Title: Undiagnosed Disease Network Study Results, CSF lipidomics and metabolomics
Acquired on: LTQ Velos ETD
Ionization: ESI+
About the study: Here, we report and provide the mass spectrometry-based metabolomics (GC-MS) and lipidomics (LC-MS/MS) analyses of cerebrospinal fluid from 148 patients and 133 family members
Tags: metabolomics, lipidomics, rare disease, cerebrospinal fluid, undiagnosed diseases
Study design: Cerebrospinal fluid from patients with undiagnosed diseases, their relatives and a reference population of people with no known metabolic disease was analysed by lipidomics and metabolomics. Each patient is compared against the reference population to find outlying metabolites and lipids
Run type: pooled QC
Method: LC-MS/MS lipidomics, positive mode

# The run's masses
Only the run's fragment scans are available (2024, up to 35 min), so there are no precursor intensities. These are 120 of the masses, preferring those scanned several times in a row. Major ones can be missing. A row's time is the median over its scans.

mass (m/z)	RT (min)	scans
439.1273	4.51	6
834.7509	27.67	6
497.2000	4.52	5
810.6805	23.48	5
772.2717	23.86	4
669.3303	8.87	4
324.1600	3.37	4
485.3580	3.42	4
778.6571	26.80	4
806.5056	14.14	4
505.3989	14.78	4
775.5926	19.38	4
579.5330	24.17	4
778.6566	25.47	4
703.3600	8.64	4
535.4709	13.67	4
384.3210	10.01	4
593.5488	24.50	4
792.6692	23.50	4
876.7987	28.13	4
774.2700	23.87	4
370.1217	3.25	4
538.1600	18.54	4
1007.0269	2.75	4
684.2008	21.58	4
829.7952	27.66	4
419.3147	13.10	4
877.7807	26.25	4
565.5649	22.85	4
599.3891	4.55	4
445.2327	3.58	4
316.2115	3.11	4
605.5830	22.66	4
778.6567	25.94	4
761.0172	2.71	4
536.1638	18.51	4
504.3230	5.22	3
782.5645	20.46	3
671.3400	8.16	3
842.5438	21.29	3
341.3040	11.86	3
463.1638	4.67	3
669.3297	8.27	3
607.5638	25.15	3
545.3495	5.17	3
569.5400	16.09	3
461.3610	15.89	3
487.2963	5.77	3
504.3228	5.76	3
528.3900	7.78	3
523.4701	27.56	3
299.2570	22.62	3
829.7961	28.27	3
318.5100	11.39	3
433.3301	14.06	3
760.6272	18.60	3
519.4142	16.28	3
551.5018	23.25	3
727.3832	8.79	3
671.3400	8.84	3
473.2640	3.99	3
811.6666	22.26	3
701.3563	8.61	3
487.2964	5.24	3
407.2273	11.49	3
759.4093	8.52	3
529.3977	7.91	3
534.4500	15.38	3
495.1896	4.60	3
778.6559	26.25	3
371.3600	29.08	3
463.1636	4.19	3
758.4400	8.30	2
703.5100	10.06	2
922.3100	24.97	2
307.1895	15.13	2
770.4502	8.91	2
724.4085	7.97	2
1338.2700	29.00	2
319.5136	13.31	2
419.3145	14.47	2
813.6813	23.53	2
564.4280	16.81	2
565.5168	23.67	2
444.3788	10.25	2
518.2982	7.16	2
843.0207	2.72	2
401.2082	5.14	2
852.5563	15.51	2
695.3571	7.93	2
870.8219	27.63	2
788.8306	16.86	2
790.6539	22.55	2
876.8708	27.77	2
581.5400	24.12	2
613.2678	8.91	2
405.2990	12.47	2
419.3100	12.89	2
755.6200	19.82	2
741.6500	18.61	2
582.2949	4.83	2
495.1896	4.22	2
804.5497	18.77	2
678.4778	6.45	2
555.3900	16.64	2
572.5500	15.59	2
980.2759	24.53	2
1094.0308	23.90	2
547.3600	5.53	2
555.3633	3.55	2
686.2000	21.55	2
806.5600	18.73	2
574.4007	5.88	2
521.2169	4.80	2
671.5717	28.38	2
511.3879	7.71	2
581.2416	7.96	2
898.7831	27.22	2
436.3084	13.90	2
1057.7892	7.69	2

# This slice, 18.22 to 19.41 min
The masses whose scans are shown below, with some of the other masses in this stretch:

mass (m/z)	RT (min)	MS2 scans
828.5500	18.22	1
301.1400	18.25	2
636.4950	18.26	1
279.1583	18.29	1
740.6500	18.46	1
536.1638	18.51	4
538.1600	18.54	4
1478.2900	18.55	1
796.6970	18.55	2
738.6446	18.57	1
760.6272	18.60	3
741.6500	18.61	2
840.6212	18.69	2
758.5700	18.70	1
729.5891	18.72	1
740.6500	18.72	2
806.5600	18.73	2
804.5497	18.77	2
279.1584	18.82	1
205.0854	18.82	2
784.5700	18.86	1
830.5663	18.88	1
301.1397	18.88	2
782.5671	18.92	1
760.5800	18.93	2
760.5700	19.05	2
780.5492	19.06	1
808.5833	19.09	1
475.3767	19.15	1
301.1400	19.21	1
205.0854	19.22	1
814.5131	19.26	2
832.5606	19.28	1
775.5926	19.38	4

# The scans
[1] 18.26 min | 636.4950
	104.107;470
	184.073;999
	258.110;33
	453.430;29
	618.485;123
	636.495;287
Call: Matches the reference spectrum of LPC 26:0: C34H70NO7P, ion [M+H]+.
Peak formulas, by exact mass: m/z 104.107 C5H14NO+; m/z 184.073 C5H15NO4P+; m/z 453.430 C29H57O3+ loss of C5H14NO4P; m/z 636.495 precursor

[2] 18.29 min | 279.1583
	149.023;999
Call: C16H23O4+; most likely C16H22O4 as [M+H]+. No structure assigned.
Peak formulas, by exact mass: m/z 149.023 C8H5O3+ loss of C8H18O
Ranked candidates for C16H22O4 [M+H]+: Dibutyl phthalate, CCCCOC(=O)c1ccccc1C(=O)OCCCC 0.30; Diisobutyl phthalate, CC(C)COC(=O)c1ccccc1C(=O)OCC(C)C 0.05; Octyl hydrogen phthalate, CCCCCCCCOC(=O)c1ccccc1C(=O)O 0.04; not listed 0.61

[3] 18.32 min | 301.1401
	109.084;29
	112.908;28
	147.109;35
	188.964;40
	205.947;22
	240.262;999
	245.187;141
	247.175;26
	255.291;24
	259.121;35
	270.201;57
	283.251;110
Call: Composition C16H22NaO4+; not identified further. Another ion of the same compound would help confirm this.

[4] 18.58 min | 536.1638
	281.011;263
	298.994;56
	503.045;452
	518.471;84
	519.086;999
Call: Reads as siloxane background ion. This scan alone may not settle the call.

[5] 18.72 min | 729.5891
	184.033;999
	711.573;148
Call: Composition C41H82N2O6P+; not identified further. This scan alone may not settle the call.

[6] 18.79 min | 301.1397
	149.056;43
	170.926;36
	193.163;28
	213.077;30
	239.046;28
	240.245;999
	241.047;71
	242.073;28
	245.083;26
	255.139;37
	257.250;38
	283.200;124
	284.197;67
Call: Composition C16H22NaO4+; not identified further. Another ion of the same compound would help confirm this.

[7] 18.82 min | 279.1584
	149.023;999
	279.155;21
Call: [M+H]+ of C16H22O4; a weak lead is Dibutyl phthalate, CCCCOC(=O)c1ccccc1C(=O)OCCCC or something close to it.
Peak formulas, by exact mass: m/z 149.023 C8H5O3+ loss of C8H18O
Ranked candidates for C16H22O4 [M+H]+: Dibutyl phthalate, CCCCOC(=O)c1ccccc1C(=O)OCCCC 0.36; Octyl hydrogen phthalate, CCCCCCCCOC(=O)c1ccccc1C(=O)O 0.07; Diisobutyl phthalate, CC(C)COC(=O)c1ccccc1C(=O)OCC(C)C 0.07; not listed 0.50

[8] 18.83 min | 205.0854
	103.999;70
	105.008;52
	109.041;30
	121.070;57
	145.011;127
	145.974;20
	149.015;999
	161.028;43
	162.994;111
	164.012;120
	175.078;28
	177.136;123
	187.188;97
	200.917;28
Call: Tentative composition C12H13O3+. This scan alone may not settle the call. Some main peaks are unassigned, so the spectrum may be mixed.

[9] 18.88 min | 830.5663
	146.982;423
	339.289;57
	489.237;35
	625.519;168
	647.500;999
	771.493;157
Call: C46H82NNaO8P+; most likely C46H82NO8P as [M+Na]+. No structure assigned.
Peak formulas, by exact mass: m/z 146.982 C2H5NaO4P+; m/z 339.289 C21H39O3+; m/z 625.519 C41H69O4+; m/z 771.493 C43H73NaO8P+ loss of C3H9N

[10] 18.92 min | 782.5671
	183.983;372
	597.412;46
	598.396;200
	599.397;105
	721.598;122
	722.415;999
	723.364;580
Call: Tentative composition C44H81NO8P+. Some main peaks are unassigned, so the spectrum may be mixed.

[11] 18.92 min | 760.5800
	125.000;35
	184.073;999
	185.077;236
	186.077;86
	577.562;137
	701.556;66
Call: [M+H]+ of PC 34:1, C42H82NO8P (rule-based lipid annotation).
Peak formulas, by exact mass: m/z 184.073 C5H15NO4P+

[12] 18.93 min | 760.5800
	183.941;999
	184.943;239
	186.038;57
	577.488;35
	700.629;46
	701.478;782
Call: Tentative composition C42H83NO8P+. This scan alone may not settle the call. Some main peaks are unassigned, so the spectrum may be mixed.

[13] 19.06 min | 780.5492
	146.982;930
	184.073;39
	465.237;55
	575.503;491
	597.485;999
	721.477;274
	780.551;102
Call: C42H80NNaO8P+; most likely C42H80NO8P as [M+Na]+. No structure assigned. Class: Glycerophospholipids.
Peak formulas, by exact mass: m/z 146.982 C2H5NaO4P+; m/z 465.237 C23H39NaO6P+; m/z 575.503 C37H67O4+; m/z 721.477 C39H71NaO8P+ loss of C3H9N; m/z 780.551 precursor

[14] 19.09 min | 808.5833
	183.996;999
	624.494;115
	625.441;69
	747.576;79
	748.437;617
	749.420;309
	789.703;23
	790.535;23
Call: Composition C46H83NO8P+; not identified further. This scan alone may not settle the call.

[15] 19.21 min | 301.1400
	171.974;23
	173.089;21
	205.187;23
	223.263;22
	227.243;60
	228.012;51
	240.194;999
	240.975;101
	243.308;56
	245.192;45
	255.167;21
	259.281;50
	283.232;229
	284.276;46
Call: Composition C16H22NaO4+; not identified further. Another ion of the same compound would help confirm this.

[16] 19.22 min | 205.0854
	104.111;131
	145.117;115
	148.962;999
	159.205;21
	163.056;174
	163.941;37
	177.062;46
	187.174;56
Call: Tentative composition C12H13O3+. Some main peaks are unassigned, so the spectrum may be mixed.

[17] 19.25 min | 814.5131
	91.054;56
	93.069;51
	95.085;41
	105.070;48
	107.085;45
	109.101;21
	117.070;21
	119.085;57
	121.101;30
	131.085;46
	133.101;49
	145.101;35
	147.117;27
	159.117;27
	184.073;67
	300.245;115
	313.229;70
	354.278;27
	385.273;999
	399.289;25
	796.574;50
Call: Low-mass fragments fit 119.085 C9H11+, 93.069 C7H9+, 91.054 C7H7+.

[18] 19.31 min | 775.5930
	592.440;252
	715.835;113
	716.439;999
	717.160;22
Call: Tentative composition C42H84N2O8P+. Some main peaks are unassigned, so the spectrum may be mixed.

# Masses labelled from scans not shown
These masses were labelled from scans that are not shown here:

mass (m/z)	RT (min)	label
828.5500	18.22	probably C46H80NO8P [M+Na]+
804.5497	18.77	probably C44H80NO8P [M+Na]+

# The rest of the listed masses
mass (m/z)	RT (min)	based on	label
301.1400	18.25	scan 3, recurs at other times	probably C16H22NaO4+ (perhaps background, or a peak's tail)
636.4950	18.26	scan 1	putatively LPC 26:0, C34H70NO7P [M+H]+
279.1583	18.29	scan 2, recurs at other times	probably C16H22O4 [M+H]+ (perhaps background, or a peak's tail)
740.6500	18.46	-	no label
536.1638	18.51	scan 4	probably a siloxane background ion
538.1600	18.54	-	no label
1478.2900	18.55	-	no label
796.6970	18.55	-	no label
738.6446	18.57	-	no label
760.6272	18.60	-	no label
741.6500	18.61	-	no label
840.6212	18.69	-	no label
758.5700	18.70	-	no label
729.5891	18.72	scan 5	probably C41H82N2O6P+
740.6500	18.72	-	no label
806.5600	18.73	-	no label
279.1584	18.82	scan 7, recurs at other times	tentatively Dibutyl phthalate or an isomer, C16H22O4 [M+H]+, usually a lab contaminant (perhaps background, or a peak's tail)
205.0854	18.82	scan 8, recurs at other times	tentatively C12H13O3+ (the spectrum may be mixed) (perhaps background, or a peak's tail)
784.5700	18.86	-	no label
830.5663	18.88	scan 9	probably C46H82NO8P [M+Na]+
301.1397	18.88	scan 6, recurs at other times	probably C16H22NaO4+ (perhaps background, or a peak's tail)
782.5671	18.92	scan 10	tentatively C44H81NO8P+ (the spectrum may be mixed)
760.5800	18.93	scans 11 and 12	PC 34:1, C42H82NO8P [M+H]+
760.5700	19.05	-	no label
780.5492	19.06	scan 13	probably C42H80NO8P [M+Na]+
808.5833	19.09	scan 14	probably C46H83NO8P+
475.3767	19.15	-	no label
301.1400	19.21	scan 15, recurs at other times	probably C16H22NaO4+ (perhaps background, or a peak's tail)
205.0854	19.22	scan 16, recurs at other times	tentatively C12H13O3+ (the spectrum may be mixed) (perhaps background, or a peak's tail)
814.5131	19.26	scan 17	no label
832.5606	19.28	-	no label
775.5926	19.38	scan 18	tentatively C42H84N2O8P+ (the spectrum may be mixed)